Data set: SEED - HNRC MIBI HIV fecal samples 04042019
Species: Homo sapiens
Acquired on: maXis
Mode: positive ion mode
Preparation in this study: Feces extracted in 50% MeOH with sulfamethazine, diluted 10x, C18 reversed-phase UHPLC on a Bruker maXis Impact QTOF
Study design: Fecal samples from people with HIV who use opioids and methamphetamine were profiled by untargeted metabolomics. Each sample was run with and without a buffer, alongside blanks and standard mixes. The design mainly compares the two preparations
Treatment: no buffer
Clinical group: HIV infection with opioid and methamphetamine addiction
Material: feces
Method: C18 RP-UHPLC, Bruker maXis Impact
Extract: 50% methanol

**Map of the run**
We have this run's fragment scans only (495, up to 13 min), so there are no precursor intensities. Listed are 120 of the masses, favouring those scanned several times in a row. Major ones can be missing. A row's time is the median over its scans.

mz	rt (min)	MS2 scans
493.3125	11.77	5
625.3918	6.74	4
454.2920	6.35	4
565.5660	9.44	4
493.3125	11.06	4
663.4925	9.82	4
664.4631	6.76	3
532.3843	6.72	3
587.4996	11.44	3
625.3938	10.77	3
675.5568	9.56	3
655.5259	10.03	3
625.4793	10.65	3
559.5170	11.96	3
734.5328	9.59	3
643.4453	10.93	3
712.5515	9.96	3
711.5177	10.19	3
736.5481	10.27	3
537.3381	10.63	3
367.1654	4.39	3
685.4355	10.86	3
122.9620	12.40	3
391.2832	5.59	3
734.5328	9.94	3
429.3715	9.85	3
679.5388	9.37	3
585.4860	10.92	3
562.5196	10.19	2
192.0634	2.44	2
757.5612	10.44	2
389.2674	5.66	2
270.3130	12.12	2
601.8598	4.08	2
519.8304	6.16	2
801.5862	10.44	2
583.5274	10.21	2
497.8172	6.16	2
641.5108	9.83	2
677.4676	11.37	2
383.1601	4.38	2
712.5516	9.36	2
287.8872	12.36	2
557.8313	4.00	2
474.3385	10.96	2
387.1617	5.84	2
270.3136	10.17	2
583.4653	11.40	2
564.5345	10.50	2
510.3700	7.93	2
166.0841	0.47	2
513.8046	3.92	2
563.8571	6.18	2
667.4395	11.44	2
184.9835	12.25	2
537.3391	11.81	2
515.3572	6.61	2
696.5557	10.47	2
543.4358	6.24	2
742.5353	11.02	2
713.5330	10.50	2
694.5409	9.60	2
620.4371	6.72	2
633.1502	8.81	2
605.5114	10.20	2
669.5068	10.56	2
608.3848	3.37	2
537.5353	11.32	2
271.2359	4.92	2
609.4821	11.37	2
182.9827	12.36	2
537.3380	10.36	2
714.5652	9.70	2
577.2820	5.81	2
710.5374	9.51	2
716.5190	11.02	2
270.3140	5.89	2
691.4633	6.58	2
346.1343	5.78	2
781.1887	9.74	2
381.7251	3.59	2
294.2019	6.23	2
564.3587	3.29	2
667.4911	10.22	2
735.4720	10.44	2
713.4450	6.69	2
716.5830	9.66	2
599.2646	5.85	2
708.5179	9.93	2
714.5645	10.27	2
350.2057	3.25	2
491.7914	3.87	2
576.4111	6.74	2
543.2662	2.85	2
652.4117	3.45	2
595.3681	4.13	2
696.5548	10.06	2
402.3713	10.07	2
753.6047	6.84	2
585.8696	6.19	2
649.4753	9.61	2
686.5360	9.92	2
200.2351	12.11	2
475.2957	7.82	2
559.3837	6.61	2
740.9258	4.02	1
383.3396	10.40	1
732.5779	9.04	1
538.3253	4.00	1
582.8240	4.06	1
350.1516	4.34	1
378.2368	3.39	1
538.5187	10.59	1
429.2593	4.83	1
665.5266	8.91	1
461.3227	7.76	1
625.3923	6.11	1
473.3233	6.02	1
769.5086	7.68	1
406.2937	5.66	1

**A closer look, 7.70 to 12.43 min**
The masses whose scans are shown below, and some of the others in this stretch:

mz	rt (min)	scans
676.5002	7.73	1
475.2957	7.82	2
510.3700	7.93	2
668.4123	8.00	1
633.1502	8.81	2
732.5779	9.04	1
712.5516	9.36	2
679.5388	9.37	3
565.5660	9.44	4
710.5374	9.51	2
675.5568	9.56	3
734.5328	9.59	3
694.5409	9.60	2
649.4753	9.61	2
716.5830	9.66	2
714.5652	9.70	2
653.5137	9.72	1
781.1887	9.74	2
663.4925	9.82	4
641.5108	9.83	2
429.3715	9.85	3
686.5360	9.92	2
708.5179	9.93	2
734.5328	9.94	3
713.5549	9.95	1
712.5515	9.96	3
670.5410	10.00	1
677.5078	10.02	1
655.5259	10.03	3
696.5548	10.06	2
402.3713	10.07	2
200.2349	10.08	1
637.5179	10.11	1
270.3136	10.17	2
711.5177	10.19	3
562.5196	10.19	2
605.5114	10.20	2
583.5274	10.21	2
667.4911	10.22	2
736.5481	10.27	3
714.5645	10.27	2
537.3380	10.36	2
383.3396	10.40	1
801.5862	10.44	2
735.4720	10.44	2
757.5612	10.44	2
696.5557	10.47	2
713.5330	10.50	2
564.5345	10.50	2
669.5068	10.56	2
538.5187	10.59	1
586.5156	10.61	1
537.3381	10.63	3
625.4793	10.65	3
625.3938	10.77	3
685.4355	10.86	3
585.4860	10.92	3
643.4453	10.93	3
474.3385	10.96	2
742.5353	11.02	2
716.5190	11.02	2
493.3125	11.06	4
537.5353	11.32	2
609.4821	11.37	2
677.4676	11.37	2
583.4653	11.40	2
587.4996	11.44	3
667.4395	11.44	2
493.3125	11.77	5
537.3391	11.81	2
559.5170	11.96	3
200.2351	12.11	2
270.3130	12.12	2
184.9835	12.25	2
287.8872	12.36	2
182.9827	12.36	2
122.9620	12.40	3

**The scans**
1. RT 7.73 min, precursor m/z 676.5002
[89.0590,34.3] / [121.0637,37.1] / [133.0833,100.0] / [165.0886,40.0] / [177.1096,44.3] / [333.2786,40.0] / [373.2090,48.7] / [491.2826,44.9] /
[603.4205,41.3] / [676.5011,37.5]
Likely formula C36H66O10 ([M+NH4]+, ion C36H70NO10+). (p = 0.87). Class: Benzene and substituted derivatives. This scan alone may not settle the call.
Peak assignments:
  491.2826 C24H43O10+ (C12H27N lost)
  165.0886 C10H13O2+
  121.0637 C8H9O+

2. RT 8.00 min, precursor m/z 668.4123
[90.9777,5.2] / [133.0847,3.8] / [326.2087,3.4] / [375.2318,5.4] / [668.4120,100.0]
Ion formula probably C36H62NO8S+. This scan alone may not settle the call. (p = 0.69)

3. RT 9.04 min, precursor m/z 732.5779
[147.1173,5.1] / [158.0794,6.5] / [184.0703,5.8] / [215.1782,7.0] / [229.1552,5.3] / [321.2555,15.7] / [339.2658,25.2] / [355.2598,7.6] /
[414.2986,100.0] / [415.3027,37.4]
Likely formula C44H77NO7 ([M+H]+, ion C44H78NO7+). (p = 0.86).
Peak assignments:
  414.2986 C26H40NO3+
  355.2598 C24H35O2+
  339.2658 C24H35O+
  321.2555 C24H33+
  229.1552 C16H21O+
  215.1782 C16H23+
  158.0794 C7H12NO3+
Ranked candidates for C44H77NO7 [M+H]+:
  CCCCCCC(O)CCCCCCCCCCC(=O)OC1CCC2(C)C(CCC3C2CC(O)C2(C)C(C(C)CCC(=O)NCC(=O)O)CCC32)C1 (in silico) 0.16
  not listed 0.84

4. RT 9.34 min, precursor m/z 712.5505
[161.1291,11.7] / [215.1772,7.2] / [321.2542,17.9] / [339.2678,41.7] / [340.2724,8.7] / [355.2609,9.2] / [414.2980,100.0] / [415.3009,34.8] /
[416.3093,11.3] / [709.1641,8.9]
[M+H]+ of C44H73NO6; a weak lead is CCCCCC=CCC=CCCCCCCCC(=O)OC1CCC2(C)C(CCC3C2CC(O)C2(C)C(C(C)CCC(=O)NCC(=O)O)CCC32)C1 or something close to it. (p = 0.56). Class: Steroids and steroid derivatives.
Peak assignments:
  414.2980 C26H40NO3+
  355.2609 C24H35O2+
  321.2542 C24H33+
  215.1772 C16H23+

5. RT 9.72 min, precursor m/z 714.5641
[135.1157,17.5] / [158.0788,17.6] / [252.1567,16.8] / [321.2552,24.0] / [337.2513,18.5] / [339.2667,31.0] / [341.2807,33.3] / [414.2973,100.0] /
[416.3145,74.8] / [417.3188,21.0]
Ion formula probably C44H76NO6+. (p = 0.69).
Peak assignments:
  416.3145 C26H42NO3+
  414.2973 C26H40NO3+
  341.2807 C24H37O+
  339.2667 C24H35O+
  337.2513 C24H33O+
  321.2552 C24H33+
  252.1567 C14H22NO3+
  158.0788 C7H12NO3+
  135.1157 C10H15+
Ranked candidates for C44H75NO6 [M+H]+:
  CCCCCCCCC=CCCCCCCCC(=O)OC1CCC2(C)C(CCC3C2CC(O)C2(C)C(C(C)CCC(=O)NCC(=O)O)CCC32)C1 (in silico) 0.08
  CCCCCCC(O)CC=CCCCCCCCC(=O)OC1CCC2(C)C(CCC3C2CCC2(C)C(C(C)CCC(=O)NCC(=O)O)CCC32)C1 (in silico) 0.06
  not listed 0.86

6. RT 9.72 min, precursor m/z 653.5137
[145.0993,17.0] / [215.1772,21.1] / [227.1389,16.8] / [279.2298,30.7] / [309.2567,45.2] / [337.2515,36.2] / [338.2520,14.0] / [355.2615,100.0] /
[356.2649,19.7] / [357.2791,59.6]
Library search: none. No formula scored well. Fragments with one fitting formula: 145.0993 C11H13+.

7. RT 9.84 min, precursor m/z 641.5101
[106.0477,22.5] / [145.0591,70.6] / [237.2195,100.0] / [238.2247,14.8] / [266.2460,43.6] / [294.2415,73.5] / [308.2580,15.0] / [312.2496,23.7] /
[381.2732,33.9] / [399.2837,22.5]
Likely formula C36H68N2O7 ([M+H]+, ion C36H69N2O7+). (p = 0.99). Class: Carboxylic acids and derivatives.
Peak assignments:
  399.2837 C21H39N2O5+
  381.2732 C21H37N2O4+
  312.2496 C18H34NO3+
  294.2415 C18H32NO2+
  266.2460 C17H32NO+
  237.2195 C16H29O+
  145.0591 C5H9N2O3+
  106.0477 C3H8NO3+
Ranked candidates for C36H68N2O7 [M+H]+:
  Topostin D (D640), CCCCCCCCCCCCCC(CC(=O)NCC(=O)NC(CO)C(=O)O)OC(=O)CCCCCCCCCCCC(C)C 0.21
  CC(C)CCCCCCCCCCCC(=O)OC(CCCCCCCCCCC(C)C)CC(=O)NCC(=O)NC(CO)C(=O)O 0.20
  NAGlySer 15:0/16:0, CCCCCCCCCCCCCCC(=O)OC(CCCCCCCC)CCCCCCC(=O)NCC(=O)NC(CO)C(=O)O 0.13
  not listed 0.46

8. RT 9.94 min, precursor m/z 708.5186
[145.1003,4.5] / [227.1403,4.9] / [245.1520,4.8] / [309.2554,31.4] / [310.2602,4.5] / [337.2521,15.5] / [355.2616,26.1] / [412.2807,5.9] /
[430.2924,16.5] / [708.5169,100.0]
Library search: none. No formula scored well. Fragments with one fitting formula: 145.1003 C11H13+.

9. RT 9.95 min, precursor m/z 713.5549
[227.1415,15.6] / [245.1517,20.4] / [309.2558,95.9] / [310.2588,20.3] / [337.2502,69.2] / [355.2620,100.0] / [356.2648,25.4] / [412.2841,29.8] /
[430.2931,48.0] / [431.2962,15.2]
Ion formula probably C44H74NO6+. The selected precursor is its M+1 isotope peak. (p = 0.68)

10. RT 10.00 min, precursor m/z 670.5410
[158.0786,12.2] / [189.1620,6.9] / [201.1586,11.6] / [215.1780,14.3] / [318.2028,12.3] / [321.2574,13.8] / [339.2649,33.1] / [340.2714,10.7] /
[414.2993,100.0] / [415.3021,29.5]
[M+H-H2O]+ of C42H73NO6; a weak lead is CCCCCCCCCCCCCCCC(=O)OC1CCC2(C)C(CCC3C2CC(O)C2(C)C(C(C)CCC(=O)NCC(=O)O)CCC32)C1 or something close to it. (p = 0.54).
Peak assignments:
  414.2993 C26H40NO3+
  339.2649 C24H35O+
  318.2028 C19H28NO3+
  215.1780 C16H23+
  189.1620 C14H21+
  158.0786 C7H12NO3+

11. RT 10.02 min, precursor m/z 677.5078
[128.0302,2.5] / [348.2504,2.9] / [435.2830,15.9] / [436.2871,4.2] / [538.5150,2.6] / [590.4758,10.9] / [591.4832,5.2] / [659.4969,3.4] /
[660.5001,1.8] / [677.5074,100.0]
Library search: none. Tentative formulas, best first: C39H69N2O7+, score 0.53. Top candidate: [M+H]+ of C39H68N2O7. Under C39H69N2O7+: fragment formulas: 659.4969 C39H67N2O6+, 435.2830 C24H39N2O5+, 348.2504 C21H34NO3+.

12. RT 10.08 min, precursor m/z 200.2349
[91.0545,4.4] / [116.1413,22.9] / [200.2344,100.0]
Composition C13H30N+; not identified further. (p = 1.00). Class: Organonitrogen compounds.
Peak assignments:
  200.2344 precursor
  116.1413 C7H18N+ (C6H12 lost)

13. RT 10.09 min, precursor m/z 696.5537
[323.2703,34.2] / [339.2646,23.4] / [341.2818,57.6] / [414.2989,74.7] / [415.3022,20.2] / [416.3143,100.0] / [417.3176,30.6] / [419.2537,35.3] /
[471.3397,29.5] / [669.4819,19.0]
Likely formula C44H73NO5 ([M+H]+, ion C44H74NO5+). (p = 0.84). Class: Steroids and steroid derivatives.
Peak assignments:
  471.3397 C30H47O4+
  416.3143 C26H42NO3+
  414.2989 C26H40NO3+
  341.2818 C24H37O+
  339.2646 C24H35O+
  323.2703 C24H35+
Ranked candidates for C44H73NO5 [M+H]+:
  CCCCCC=CCC=CCCCCCCCC(=O)OC1CCC2(C)C(CCC3C2CCC2(C)C(C(C)CCC(=O)NCC(=O)O)CCC32)C1 0.51
  not listed 0.49

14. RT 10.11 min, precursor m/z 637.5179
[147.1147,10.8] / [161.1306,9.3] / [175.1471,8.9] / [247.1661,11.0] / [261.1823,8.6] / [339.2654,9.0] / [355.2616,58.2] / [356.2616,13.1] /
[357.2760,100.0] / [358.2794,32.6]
[M+H-H2O]+ of C42H70O5; probably CCCCCC=CCC=CCCCCCCCC(=O)OC1CCC2(C)C(CCC3C2CC(O)C2(C)C(C(C)CCC(=O)O)CCC32)C1 or a near isomer. (p = 0.87). Class: Steroids and steroid derivatives.
Peak assignments:
  357.2760 C24H37O2+
  355.2616 C24H35O2+
  339.2654 C24H35O+
  261.1823 C17H25O2+
  247.1661 C16H23O2+
  175.1471 C13H19+
  161.1306 C12H17+
  147.1147 C11H15+
Ranked candidates for C42H70O5 [M+H-H2O]+:
  CCCCCC=CCC=CCCCCCCCC(=O)OC1CCC2(C)C(CCC3C2CC(O)C2(C)C(C(C)CCC(=O)O)CCC32)C1 0.34
  CCCCCC=CCC=CCCCCCCCC(=O)OC1CCC2(C)C(C1)CC(O)C1C2CCC2(C)C(C(C)CCC(=O)O)CCC12 (in silico) 0.07
  not listed 0.59

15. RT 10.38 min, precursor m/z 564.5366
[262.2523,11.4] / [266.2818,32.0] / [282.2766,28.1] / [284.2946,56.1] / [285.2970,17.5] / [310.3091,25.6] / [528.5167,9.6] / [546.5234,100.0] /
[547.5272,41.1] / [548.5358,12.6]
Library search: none. No formula scored well. Precursor loses H2O to 546.5234.

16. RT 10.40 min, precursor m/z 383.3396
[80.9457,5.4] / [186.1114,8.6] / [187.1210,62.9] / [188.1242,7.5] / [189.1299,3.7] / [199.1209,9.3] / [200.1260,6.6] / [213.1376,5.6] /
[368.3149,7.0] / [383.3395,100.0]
Ion formula probably C26H43N2+. (p = 0.82).
Peak assignments:
  383.3395 precursor
  213.1376 C14H17N2+ (C12H26 lost)
  199.1209 C13H15N2+ (C13H28 lost)
  187.1210 C12H15N2+ (C14H28 lost)

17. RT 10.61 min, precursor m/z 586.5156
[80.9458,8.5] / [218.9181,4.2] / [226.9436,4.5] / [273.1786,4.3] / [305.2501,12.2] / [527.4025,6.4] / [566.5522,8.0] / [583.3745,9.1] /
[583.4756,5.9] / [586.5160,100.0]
Composition C36H69NNaO3+; not identified further. Another ion of the same compound would help confirm this.

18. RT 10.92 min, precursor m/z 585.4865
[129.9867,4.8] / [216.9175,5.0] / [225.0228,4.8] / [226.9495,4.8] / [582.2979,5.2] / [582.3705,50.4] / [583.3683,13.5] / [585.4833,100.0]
Ion formula probably C36H66NaO4+. This scan alone may not settle the call.

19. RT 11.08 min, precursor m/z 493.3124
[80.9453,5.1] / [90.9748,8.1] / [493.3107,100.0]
Ion formula probably C26H46NaO7+. Another ion of the same compound would help confirm this.

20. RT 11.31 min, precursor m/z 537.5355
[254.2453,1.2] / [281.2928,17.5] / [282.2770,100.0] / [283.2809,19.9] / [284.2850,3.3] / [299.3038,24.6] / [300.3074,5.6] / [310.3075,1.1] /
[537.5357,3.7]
[M+H]+ of C34H68N2O2; a weak lead is N-[2-(hexadecanoylamino)ethyl]hexadecanamide, CCCCCCCCCCCCCCCC(=O)NCCNC(=O)CCCCCCCCCCCCCCC or something close to it. (p = 0.68). Class: Fatty Acyls.
Peak assignments:
  537.5357 precursor
  299.3038 C18H39N2O+
  282.2770 C18H36NO+
  281.2928 C18H37N2+

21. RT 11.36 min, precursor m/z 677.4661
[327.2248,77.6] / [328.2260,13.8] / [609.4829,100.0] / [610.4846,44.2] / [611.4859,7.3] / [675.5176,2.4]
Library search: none. Tentative formulas, best first: C36H71O7P2+, score 0.12.

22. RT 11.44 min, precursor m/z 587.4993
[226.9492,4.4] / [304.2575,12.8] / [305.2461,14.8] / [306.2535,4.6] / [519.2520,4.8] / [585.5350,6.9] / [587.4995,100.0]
Ion formula probably C36H68NaO4+. This scan alone may not settle the call. (p = 0.76).
Peak assignments:
  587.4995 precursor
  305.2461 C20H33O2+

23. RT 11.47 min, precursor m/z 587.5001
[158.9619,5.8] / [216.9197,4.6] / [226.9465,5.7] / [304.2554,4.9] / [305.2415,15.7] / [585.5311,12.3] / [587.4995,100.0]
Ion formula probably C36H68NaO4+. This scan alone may not settle the call.

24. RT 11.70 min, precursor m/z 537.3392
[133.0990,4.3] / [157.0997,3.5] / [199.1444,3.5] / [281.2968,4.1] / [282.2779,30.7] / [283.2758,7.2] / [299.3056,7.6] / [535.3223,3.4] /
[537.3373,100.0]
Ion formula probably C30H49O8+. This scan alone may not settle the call.

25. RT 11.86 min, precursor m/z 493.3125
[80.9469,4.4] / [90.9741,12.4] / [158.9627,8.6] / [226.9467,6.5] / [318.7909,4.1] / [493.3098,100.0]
Ion formula probably C26H46NaO7+. Another ion of the same compound would help confirm this.

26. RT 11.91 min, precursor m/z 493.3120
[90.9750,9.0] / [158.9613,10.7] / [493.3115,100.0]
Composition C26H46NaO7+; not identified further. Another ion of the same compound would help confirm this.

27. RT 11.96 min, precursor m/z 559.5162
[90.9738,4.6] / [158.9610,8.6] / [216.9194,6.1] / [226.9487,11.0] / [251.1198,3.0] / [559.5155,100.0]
Likely inorganic or metal-containing ion. This scan alone may not settle the call. (p = 0.76)

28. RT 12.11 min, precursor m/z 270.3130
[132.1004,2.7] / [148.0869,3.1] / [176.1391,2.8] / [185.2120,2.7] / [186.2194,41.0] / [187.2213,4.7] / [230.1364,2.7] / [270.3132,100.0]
Composition C18H40N+; not identified further. This scan alone may not settle the call. (p = 0.93).
Peak assignments:
  270.3132 precursor
  186.2194 C12H28N+ (C6H12 lost)

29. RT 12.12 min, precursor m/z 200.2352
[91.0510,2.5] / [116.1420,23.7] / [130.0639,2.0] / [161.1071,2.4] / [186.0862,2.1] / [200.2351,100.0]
Ion formula probably C13H30N+. (p = 0.89). Class: Organonitrogen compounds. This scan alone may not settle the call.
Peak assignments:
  200.2351 precursor
  116.1420 C7H18N+ (C6H12 lost)

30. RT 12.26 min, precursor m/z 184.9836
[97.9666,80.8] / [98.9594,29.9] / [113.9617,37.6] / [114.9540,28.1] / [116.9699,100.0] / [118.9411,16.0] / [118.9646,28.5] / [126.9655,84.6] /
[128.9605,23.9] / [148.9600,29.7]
Likely inorganic or metal-containing ion. (p = 0.80)

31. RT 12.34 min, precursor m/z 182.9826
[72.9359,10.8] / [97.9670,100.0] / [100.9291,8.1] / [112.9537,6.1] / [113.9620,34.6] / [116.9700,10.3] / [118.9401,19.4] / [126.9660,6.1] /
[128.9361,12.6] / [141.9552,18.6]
Likely inorganic or metal-containing ion. (p = 0.80)

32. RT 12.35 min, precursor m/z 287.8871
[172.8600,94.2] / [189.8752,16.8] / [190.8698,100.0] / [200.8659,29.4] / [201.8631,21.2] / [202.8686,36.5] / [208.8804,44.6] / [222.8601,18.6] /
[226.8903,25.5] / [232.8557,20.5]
Likely inorganic or metal-containing ion. (p = 0.80)

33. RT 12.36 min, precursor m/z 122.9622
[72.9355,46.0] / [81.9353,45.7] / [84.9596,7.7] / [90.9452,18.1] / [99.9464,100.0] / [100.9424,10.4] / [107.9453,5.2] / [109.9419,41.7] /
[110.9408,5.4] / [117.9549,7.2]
Likely inorganic or metal-containing ion. (p = 0.80)

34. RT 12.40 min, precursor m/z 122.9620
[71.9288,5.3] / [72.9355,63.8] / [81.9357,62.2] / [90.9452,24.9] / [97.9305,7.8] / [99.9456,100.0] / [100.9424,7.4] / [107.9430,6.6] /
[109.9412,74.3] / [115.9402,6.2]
Likely inorganic or metal-containing ion. (p = 0.80)

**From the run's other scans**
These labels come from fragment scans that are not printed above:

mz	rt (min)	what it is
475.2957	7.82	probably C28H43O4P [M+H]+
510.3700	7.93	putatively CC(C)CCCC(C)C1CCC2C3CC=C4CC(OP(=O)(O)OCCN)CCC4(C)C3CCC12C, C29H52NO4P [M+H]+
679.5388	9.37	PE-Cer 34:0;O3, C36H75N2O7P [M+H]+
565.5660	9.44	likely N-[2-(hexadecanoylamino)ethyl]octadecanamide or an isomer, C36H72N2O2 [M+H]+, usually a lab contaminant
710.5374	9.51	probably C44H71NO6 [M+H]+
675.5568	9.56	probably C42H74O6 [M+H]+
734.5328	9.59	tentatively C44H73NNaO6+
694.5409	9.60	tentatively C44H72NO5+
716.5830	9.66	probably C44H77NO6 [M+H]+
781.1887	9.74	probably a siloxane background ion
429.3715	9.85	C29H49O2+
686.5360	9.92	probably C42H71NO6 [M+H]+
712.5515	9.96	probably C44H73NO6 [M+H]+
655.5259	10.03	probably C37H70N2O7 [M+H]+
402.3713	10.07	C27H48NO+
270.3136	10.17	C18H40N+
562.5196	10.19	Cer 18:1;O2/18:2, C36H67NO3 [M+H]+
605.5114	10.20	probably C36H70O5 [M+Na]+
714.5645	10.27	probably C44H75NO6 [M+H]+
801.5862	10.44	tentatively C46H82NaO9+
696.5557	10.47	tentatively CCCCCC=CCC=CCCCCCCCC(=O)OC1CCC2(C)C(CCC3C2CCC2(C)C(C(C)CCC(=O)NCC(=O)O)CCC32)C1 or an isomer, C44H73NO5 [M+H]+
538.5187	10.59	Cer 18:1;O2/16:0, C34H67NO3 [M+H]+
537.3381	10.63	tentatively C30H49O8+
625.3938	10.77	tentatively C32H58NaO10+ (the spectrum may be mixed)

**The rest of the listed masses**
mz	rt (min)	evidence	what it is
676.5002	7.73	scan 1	probably C36H66O10 [M+NH4]+
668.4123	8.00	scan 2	tentatively C36H62NO8S+
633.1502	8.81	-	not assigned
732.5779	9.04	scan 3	probably C44H77NO7 [M+H]+
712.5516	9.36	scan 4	tentatively CCCCCC=CCC=CCCCCCCCC(=O)OC1CCC2(C)C(CCC3C2CC(O)C2(C)C(C(C)CCC(=O)NCC(=O)O)CCC32)C1 or an isomer, C44H73NO6 [M+H]+
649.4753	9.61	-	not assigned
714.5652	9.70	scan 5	tentatively C44H76NO6+
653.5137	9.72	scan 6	not assigned
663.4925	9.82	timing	probably [M+Na]+ of the molecule that gives 641.5108 (C36H68N2O7)
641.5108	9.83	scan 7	probably C36H68N2O7 [M+H]+
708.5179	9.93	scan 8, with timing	probably [M+Na]+ of the molecule that gives 686.5360 (C42H71NO6)
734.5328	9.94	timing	probably [M+Na]+ of the molecule that gives 712.5515 (C44H73NO6)
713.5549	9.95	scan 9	perhaps an isotope peak of C44H74NO6+
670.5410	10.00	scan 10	tentatively CCCCCCCCCCCCCCCC(=O)OC1CCC2(C)C(CCC3C2CC(O)C2(C)C(C(C)CCC(=O)NCC(=O)O)CCC32)C1 or an isomer, C42H73NO6 [M+H-H2O]+
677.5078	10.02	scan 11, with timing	probably [M+Na]+ of the molecule that gives 655.5259 (C37H70N2O7)
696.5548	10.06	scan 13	probably C44H73NO5 [M+H]+
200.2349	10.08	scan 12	C13H30N+
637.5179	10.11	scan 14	likely CCCCCC=CCC=CCCCCCCCC(=O)OC1CCC2(C)C(CCC3C2CC(O)C2(C)C(C(C)CCC(=O)O)CCC32)C1 or an isomer, C42H70O5 [M+H-H2O]+
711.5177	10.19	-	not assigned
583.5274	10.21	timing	probably [M+H]+ of the molecule that gives 605.5114 (C36H70O5)
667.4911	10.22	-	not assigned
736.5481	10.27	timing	probably [M+Na]+ of the molecule that gives 714.5645 (C44H75NO6)
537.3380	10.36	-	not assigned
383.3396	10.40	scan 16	tentatively C26H43N2+
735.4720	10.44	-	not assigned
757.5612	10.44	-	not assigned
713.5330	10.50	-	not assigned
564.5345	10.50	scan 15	not assigned
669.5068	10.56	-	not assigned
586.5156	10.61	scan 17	probably C36H69NNaO3+
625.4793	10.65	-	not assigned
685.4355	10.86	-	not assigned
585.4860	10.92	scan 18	tentatively C36H66NaO4+
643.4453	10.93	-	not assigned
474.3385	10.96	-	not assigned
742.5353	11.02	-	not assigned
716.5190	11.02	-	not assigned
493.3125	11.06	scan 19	tentatively C26H46NaO7+
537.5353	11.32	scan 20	tentatively N-[2-(hexadecanoylamino)ethyl]hexadecanamide or an isomer, C34H68N2O2 [M+H]+, usually a lab contaminant
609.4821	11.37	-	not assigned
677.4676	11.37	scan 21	not assigned
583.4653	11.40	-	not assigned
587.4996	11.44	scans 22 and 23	tentatively C36H68NaO4+
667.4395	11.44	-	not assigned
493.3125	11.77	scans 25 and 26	tentatively C26H46NaO7+
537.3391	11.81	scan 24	tentatively C30H49O8+
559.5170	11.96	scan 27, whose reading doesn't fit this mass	not assigned
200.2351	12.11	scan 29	tentatively C13H30N+
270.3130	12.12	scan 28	probably C18H40N+
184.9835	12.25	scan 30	probably an inorganic or metal-containing ion
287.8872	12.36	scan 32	probably an inorganic or metal-containing ion
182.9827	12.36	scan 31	probably an inorganic or metal-containing ion
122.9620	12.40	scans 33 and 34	probably an inorganic or metal-containing ion

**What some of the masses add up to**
- At 9.83 min, 2 masses probably come from one molecule, C36H68N2O7: 641.5108 [M+H]+ and 663.4925 [M+Na]+.
- At 9.92 min, 2 masses probably come from one molecule, C42H71NO6: 686.5360 [M+H]+ and 708.5179 [M+Na]+.
- At 9.96 min, 2 masses probably come from one molecule, C44H73NO6: 712.5515 [M+H]+ and 734.5328 [M+Na]+.
- At 10.03 min, 2 masses probably come from one molecule, C37H70N2O7: 655.5259 [M+H]+ and 677.5078 [M+Na]+.
- At 10.20 min, 2 masses probably come from one molecule, C36H70O5: 605.5114 [M+Na]+ and 583.5274 [M+H]+.
- At 10.27 min, 2 masses probably come from one molecule, C44H75NO6: 714.5645 [M+H]+ and 736.5481 [M+Na]+.